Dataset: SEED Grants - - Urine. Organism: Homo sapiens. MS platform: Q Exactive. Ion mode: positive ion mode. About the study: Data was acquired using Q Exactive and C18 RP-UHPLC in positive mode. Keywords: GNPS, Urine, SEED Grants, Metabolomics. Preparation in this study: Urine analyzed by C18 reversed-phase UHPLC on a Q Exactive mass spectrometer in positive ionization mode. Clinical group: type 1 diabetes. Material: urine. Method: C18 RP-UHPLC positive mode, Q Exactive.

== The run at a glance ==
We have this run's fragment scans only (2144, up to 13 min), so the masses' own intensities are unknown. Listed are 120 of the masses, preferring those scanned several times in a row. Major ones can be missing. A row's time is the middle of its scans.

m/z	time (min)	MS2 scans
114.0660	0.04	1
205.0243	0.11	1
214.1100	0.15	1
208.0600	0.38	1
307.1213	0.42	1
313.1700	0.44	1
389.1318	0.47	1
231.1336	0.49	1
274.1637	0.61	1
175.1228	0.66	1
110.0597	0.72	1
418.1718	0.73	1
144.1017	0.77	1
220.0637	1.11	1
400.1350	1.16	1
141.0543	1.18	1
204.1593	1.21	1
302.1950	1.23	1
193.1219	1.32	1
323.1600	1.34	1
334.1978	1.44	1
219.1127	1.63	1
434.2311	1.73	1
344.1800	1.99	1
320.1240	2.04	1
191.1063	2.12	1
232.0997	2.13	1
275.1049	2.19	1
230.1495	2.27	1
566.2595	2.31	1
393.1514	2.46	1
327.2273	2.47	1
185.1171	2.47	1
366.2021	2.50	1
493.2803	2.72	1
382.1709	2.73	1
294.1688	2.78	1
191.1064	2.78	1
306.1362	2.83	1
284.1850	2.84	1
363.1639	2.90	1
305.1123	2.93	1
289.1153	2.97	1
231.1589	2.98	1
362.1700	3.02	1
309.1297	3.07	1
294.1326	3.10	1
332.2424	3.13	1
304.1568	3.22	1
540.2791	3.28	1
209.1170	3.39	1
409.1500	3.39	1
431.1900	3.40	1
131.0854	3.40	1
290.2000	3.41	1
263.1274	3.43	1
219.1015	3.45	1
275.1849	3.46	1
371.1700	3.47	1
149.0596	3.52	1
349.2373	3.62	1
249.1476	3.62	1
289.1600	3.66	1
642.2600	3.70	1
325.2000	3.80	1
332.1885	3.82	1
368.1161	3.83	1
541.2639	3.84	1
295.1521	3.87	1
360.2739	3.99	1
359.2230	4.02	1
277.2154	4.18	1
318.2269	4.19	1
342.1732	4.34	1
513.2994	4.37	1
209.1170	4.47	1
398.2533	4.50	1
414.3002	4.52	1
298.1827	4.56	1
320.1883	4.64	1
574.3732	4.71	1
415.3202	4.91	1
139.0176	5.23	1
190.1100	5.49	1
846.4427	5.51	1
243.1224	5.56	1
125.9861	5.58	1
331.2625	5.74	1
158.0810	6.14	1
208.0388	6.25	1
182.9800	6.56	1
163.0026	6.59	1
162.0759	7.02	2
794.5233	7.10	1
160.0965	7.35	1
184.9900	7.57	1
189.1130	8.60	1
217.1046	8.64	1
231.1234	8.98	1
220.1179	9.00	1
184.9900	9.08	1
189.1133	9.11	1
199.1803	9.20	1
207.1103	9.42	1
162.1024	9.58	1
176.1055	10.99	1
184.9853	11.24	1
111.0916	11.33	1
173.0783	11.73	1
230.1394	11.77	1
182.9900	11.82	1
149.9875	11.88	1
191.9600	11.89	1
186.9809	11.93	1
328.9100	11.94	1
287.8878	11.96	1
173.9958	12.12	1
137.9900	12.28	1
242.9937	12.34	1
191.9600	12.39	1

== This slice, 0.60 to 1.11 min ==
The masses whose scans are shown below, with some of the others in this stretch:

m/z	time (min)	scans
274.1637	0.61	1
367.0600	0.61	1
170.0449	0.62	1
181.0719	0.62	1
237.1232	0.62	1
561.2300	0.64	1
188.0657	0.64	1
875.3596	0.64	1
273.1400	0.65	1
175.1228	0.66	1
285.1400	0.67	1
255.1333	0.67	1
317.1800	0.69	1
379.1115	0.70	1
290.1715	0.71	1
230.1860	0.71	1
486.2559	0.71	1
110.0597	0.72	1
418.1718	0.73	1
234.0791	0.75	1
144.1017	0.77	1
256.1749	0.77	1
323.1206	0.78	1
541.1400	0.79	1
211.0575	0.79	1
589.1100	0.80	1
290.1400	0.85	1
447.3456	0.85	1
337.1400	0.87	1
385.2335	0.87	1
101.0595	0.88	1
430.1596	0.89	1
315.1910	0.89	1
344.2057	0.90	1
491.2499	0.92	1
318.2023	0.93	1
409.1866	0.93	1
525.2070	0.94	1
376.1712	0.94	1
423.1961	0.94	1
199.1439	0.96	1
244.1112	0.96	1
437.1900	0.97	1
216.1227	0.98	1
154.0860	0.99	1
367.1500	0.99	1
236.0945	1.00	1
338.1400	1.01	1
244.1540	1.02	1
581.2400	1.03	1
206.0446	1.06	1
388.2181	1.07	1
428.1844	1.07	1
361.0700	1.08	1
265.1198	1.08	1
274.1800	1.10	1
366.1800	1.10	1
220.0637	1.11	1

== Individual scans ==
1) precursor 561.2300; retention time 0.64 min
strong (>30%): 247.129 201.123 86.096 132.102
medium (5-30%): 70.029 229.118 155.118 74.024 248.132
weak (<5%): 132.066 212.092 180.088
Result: Small ions: 155.118 C8H15N2O+, 132.102 C6H14NO2+, 86.096 C5H12N+, 74.024 C2H4NO2+, 70.029 C3H4NO+. Tentative formulas, best first: C25H33N6O9+, score 0.15.

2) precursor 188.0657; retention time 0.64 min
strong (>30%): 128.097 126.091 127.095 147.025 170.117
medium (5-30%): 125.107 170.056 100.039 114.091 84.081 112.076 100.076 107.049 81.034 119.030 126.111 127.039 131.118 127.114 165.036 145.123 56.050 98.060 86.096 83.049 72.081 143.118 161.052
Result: Tentative composition C6H10N3O4+. This spectrum alone may not be enough to confirm it. Some main peaks are unassigned, so the spectrum may be mixed.

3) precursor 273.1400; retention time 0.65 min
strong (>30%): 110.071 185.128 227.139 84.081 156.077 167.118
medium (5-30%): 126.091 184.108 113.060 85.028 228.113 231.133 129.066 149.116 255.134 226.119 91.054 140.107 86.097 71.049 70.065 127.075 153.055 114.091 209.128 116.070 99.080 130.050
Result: Small ions: 116.070 C5H10NO2+, 91.054 C7H7+, 86.097 C5H12N+, 71.049 C4H7O+, 70.065 C4H8N+.

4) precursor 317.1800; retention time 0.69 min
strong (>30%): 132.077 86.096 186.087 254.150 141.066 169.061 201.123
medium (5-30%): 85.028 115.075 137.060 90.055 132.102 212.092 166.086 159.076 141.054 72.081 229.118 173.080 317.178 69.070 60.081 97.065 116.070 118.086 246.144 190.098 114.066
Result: Small ions: 169.061 C7H9N2O3+, 159.076 C6H11N2O3+, 141.066 C6H9N2O2+, 132.102 C6H14NO2+, 118.086 C5H12NO2+, 116.070 C5H10NO2+, 115.075 C6H11O2+, 114.066 C4H8N3O+, 97.065 C6H9O+, 90.055 C3H8NO2+, 86.096 C5H12N+, 85.028 C4H5O2+, 72.081 C4H10N+, 69.070 C5H9+, 60.081 C3H10N+.

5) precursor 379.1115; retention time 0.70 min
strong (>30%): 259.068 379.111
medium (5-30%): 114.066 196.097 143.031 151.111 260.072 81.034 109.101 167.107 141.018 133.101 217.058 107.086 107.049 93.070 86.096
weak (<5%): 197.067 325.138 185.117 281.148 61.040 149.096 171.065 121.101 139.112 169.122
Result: C15H20N2NaO8+; most likely C15H20N2O8 as [M+Na]+. No structure assigned. This scan alone may not settle the call.
Annotated peaks:
379.111 C15H20N2NaO8+ precursor
259.068 C11H12N2NaO4+
217.058 C9H10N2NaO3+
196.097 C10H14NO3+
185.117 C10H17O3+
171.065 C8H11O4+
169.122 C10H17O2+
167.107 C10H15O2+
151.111 C10H15O+
149.096 C10H13O+
143.031 C4H8NaO4+
141.018 C6H5O4+
139.112 C9H15O+
133.101 C10H13+
121.101 C9H13+
109.101 C8H13+
107.086 C8H11+
107.049 C7H7O+
93.070 C7H9+
86.096 C5H12N+
81.034 C5H5O+

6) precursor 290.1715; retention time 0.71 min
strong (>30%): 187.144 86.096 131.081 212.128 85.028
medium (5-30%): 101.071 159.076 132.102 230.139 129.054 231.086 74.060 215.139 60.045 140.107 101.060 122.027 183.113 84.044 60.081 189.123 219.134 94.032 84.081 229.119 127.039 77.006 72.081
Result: C12H24N3O5+; most likely C12H23N3O5 as [M+H]+. No structure assigned.
Annotated peaks:
230.139 C11H20NO4+
229.119 C10H17N2O4+
219.134 C9H19N2O4+
215.139 C10H19N2O3+
212.128 C11H18NO3+
189.123 C8H17N2O3+
187.144 C9H19N2O2+
183.113 C9H15N2O2+
159.076 C6H11N2O3+
140.107 C8H14NO+
132.102 C6H14NO2+
131.081 C5H11N2O2+
129.054 C6H9O3+
127.039 C6H7O3+
101.071 C4H9N2O+
101.060 C5H9O2+
86.096 C5H12N+
85.028 C4H5O2+
84.081 C5H10N+
84.044 C4H6NO+
74.060 C3H8NO+
72.081 C4H10N+
60.081 C3H10N+
60.045 C2H6NO+

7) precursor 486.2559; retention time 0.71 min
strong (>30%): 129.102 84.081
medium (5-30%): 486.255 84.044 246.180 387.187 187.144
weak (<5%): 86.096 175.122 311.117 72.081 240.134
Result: The ion is C21H36N5O8+.
Annotated peaks:
486.255 C21H36N5O8+ precursor
387.187 C16H27N4O7+
246.180 C11H24N3O3+
240.134 C11H18N3O3+
187.144 C9H19N2O2+
175.122 C11H15N2+
129.102 C6H13N2O+
86.096 C5H12N+
84.081 C5H10N+
84.044 C4H6NO+
72.081 C4H10N+

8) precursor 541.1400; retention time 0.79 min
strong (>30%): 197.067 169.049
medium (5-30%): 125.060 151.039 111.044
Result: Small ions: 125.060 C7H9O2+, 111.044 C6H7O2+. Tentative formulas, best first: C21H25N4O13+, score 0.11.

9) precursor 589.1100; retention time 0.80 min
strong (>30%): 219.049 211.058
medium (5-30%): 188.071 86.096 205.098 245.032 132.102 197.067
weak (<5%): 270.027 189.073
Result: Small ions: 132.102 C6H14NO2+, 86.096 C5H12N+.

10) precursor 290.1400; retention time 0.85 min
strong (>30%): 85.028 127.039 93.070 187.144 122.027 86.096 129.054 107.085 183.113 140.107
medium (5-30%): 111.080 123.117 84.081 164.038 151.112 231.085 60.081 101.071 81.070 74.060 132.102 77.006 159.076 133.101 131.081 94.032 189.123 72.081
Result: Small ions: 151.112 C10H15O+, 140.107 C8H14NO+, 133.101 C10H13+, 132.102 C6H14NO2+, 127.039 C6H7O3+, 123.117 C9H15+, 111.080 C7H11O+, 107.085 C8H11+, 93.070 C7H9+, 86.096 C5H12N+, 85.028 C4H5O2+, 84.081 C5H10N+, 81.070 C6H9+, 74.060 C3H8NO+, 72.081 C4H10N+, 60.081 C3H10N+.

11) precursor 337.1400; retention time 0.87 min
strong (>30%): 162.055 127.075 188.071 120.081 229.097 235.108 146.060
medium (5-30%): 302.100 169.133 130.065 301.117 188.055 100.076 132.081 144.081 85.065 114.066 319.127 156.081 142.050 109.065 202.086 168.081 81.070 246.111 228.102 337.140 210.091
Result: C16H21N2O6+; most likely C16H20N2O6 as [M+H]+. No structure assigned.
Annotated peaks:
337.140 C16H21N2O6+ precursor
319.127 C16H19N2O5+
301.117 C16H17N2O4+
246.111 C14H16NO3+
235.108 C12H15N2O3+
229.097 C13H13N2O2+
228.102 C14H14NO2+
210.091 C14H12NO+
202.086 C12H12NO2+
188.071 C11H10NO2+
188.055 C7H10NO5+
169.133 C9H17N2O+
168.081 C12H10N+
162.055 C9H8NO2+
156.081 C11H10N+
146.060 C9H8NO+
144.081 C10H10N+
142.050 C6H8NO3+
132.081 C9H10N+
130.065 C9H8N+
127.075 C7H11O2+
120.081 C8H10N+
109.065 C7H9O+
100.076 C5H10NO+
85.065 C5H9O+
81.070 C6H9+

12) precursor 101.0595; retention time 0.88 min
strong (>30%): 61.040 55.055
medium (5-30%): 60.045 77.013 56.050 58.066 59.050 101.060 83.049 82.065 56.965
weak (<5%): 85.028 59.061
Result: C5H9O2+; most likely C5H8O2 as [M+H]+. No structure assigned. Some main peaks are unassigned, so the spectrum may be mixed.

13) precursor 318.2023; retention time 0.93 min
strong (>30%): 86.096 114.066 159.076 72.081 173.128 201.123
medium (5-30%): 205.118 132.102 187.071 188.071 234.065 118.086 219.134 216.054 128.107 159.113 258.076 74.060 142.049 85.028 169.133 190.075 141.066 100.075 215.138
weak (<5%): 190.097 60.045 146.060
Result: C14H28N3O5+; most likely C14H27N3O5 as [M+H]+. No structure assigned.
Ranked candidates for C14H27N3O5 [M+H]+:
7% Ile-Ser-Val, CCC(C)C(N)C(=O)NC(CO)C(=O)NC(C(=O)O)C(C)C
6% Leu-Ser-Val, CC(C)CC(N)C(=O)NC(CO)C(=O)NC(C(=O)O)C(C)C
3% Ser-Val-Ile, CCC(C)C(NC(=O)C(NC(=O)C(N)CO)C(C)C)C(=O)O
84% not listed
Annotated peaks:
219.134 C9H19N2O4+
215.138 C10H19N2O3+
205.118 C8H17N2O4+
201.123 C9H17N2O3+
187.071 C7H11N2O4+
173.128 C8H17N2O2+
169.133 C9H17N2O+
159.113 C7H15N2O2+
159.076 C6H11N2O3+
146.060 C9H8NO+
142.049 C6H8NO3+
141.066 C6H9N2O2+
132.102 C6H14NO2+
128.107 C7H14NO+
118.086 C5H12NO2+
114.066 C4H8N3O+
100.075 C5H10NO+
86.096 C5H12N+
85.028 C4H5O2+
74.060 C3H8NO+
72.081 C4H10N+
60.045 C2H6NO+

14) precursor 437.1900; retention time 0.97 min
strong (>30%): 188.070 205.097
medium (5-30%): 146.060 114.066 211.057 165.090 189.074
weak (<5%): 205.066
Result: Small ions: 114.066 C4H8N3O+. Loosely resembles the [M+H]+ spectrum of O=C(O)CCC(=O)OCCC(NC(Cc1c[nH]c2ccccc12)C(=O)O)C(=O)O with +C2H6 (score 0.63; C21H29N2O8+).

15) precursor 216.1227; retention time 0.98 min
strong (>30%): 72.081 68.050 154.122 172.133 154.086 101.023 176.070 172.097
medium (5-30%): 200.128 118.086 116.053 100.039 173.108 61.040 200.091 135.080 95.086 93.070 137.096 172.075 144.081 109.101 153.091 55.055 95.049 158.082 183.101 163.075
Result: C10H18NO4+; most likely C10H17NO4 as [M+H]+. No structure assigned.
Annotated peaks:
200.091 C9H14NO4+
172.133 C9H18NO2+
172.097 C8H14NO3+
163.075 C10H11O2+
158.082 C7H12NO3+
154.122 C9H16NO+
154.086 C8H12NO2+
153.091 C9H13O2+
144.081 C10H10N+
137.096 C9H13O+
135.080 C9H11O+
118.086 C5H12NO2+
109.101 C8H13+
101.023 C4H5O3+
100.039 C4H6NO2+
95.086 C7H11+
95.049 C6H7O+
93.070 C7H9+
72.081 C4H10N+
68.050 C4H6N+
55.055 C4H7+

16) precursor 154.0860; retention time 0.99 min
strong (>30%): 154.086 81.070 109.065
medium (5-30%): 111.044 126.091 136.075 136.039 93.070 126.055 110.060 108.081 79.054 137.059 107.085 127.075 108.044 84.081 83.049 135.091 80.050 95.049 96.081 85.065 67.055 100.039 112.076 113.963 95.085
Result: Tentative composition C8H12NO2+.
Annotated peaks:
154.086 C8H12NO2+ precursor
137.059 C8H9O2+
136.075 C8H10NO+
127.075 C7H11O2+
126.091 C7H12NO+
126.055 C6H8NO2+
112.076 C6H10NO+
111.044 C6H7O2+
110.060 C6H8NO+
109.065 C7H9O+
108.081 C7H10N+
108.044 C6H6NO+
100.039 C4H6NO2+
96.081 C6H10N+
95.085 C7H11+
95.049 C6H7O+
93.070 C7H9+
85.065 C5H9O+
84.081 C5H10N+
83.049 C5H7O+
81.070 C6H9+
80.050 C5H6N+
79.054 C6H7+
67.055 C5H7+

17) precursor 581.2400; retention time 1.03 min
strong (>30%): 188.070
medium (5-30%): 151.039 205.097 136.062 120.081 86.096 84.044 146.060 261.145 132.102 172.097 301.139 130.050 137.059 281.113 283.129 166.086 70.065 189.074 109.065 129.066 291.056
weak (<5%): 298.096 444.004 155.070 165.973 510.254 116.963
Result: Small ions: 172.097 C8H14NO3+, 132.102 C6H14NO2+, 130.050 C5H8NO3+, 129.066 C5H9N2O2+, 120.081 C8H10N+, 86.096 C5H12N+, 84.044 C4H6NO+, 70.065 C4H8N+.

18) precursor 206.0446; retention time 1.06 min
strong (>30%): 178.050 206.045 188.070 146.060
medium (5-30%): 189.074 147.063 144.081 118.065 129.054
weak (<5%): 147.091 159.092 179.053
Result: The ion is C10H8NO4+. Likely class: Quinolines and derivatives. Possibly formed in the source.
Annotated peaks:
206.045 C10H8NO4+ precursor
178.050 C9H8NO3+
118.065 C8H8N+

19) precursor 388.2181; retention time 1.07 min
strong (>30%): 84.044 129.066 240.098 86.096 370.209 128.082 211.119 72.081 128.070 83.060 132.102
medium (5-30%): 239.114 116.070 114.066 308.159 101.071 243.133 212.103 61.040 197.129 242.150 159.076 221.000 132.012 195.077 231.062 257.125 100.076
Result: C16H30N5O6+; most likely C16H29N5O6 as [M+H]+. No structure assigned.
Ranked candidates for C16H29N5O6 [M+H]+:
28% Gln-Gln-Leu, CC(C)CC(NC(=O)C(CCC(N)=O)NC(=O)C(N)CCC(N)=O)C(=O)O
15% Gln-Gln-Ile, CCC(C)C(NC(=O)C(CCC(N)=O)NC(=O)C(N)CCC(N)=O)C(=O)O
57% not listed
Annotated peaks:
370.209 C16H28N5O5+
308.159 C15H22N3O4+
257.125 C10H17N4O4+
243.133 C11H19N2O4+
242.150 C11H20N3O3+
240.098 C10H14N3O4+
239.114 C10H15N4O3+
212.103 C9H14N3O3+
211.119 C9H15N4O2+
197.129 C10H17N2O2+
195.077 C9H11N2O3+
159.076 C6H11N2O3+
132.102 C6H14NO2+
129.066 C5H9N2O2+
128.082 C5H10N3O+
128.070 C6H10NO2+
116.070 C5H10NO2+
114.066 C4H8N3O+
101.071 C4H9N2O+
100.076 C5H10NO+
86.096 C5H12N+
84.044 C4H6NO+
83.060 C4H7N2+
72.081 C4H10N+

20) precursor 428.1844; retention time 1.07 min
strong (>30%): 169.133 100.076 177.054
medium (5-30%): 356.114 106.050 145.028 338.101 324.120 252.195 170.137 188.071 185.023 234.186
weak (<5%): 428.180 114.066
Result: Small ions: 169.133 C9H17N2O+, 106.050 C3H8NO3+, 100.076 C5H10NO+. Tentative formulas, best first: C19H30N3O6S+, score 0.46.

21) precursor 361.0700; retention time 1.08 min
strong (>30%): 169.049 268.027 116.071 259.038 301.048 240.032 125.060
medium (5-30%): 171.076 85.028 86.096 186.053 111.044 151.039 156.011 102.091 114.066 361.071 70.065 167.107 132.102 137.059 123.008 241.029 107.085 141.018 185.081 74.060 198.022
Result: Tentative formulas, best first: C13H17N2O8S+, score 0.74. If right, neutral C13H16N2O8S, [M+H]+. If C13H17N2O8S+: peaks explained: 301.048 C11H13N2O6S+, 268.027 C11H10NO5S+, 259.038 C9H11N2O5S+, 240.032 C10H10NO4S+, 198.022 C8H8NO3S+, 185.081 C9H13O4+, 171.076 C7H11N2O3+, 169.049 C8H9O4+, 167.107 C10H15O2+, 156.011 C6H6NO2S+, 151.039 C8H7O3+, 141.018 C6H5O4+, 137.059 C8H9O2+, 125.060 C7H9O2+, 116.071 C5H10NO2+, 111.044 C6H7O2+, 107.085 C8H11+, 102.091 C5H12NO+, 86.096 C5H12N+, 85.028 C4H5O2+, 74.060 C3H8NO+, 70.065 C4H8N+.

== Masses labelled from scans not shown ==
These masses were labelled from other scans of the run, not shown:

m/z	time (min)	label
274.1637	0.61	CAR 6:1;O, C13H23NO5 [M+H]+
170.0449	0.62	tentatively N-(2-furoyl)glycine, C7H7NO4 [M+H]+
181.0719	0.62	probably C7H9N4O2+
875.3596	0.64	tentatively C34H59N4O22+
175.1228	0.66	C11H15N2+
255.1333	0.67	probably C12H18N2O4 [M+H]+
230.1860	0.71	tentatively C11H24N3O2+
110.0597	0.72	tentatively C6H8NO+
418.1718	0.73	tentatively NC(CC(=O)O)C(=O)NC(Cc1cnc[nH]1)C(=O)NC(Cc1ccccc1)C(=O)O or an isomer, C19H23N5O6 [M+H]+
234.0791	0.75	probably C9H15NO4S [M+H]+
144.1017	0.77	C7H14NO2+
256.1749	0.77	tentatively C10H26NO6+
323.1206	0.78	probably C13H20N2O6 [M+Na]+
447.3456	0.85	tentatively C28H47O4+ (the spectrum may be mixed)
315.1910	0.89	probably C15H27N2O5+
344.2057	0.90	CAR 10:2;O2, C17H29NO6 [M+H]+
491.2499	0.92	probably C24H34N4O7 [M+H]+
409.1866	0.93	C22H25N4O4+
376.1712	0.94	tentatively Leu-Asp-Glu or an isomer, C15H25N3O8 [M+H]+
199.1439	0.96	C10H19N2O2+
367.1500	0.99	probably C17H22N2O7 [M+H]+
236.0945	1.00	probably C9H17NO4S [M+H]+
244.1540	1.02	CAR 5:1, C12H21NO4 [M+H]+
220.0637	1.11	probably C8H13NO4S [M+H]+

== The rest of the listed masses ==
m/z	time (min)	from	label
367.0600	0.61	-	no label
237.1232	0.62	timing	probably [M+H-H2O]+ of the molecule that gives 255.1333 (C12H18N2O4)
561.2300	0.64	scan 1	no label
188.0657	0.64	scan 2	tentatively C6H10N3O4+ (the spectrum may be mixed)
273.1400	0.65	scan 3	no label
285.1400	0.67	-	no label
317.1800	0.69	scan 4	no label
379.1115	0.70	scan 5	probably C15H20N2O8 [M+Na]+
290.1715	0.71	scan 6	probably C12H23N3O5 [M+H]+
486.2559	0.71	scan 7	C21H36N5O8+
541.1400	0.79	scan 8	no label
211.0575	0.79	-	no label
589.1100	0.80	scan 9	no label
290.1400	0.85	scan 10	no label
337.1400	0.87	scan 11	probably C16H20N2O6 [M+H]+
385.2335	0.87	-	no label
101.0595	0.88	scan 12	probably C5H8O2 [M+H]+ (the spectrum may be mixed)
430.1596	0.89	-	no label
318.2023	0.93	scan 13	probably C14H27N3O5 [M+H]+
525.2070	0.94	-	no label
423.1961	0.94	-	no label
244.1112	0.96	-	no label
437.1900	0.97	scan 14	no label
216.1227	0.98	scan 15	probably C10H17NO4 [M+H]+
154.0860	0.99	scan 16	tentatively C8H12NO2+
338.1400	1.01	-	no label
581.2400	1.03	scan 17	no label
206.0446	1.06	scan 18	C10H8NO4+
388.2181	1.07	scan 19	probably C16H29N5O6 [M+H]+
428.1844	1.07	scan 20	no label
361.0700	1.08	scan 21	no label
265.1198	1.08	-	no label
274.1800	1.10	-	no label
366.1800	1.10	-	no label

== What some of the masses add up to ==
- At 0.67 min, 2 masses probably come from one molecule, C12H18N2O4: 255.1333 [M+H]+ and 237.1232 [M+H-H2O]+.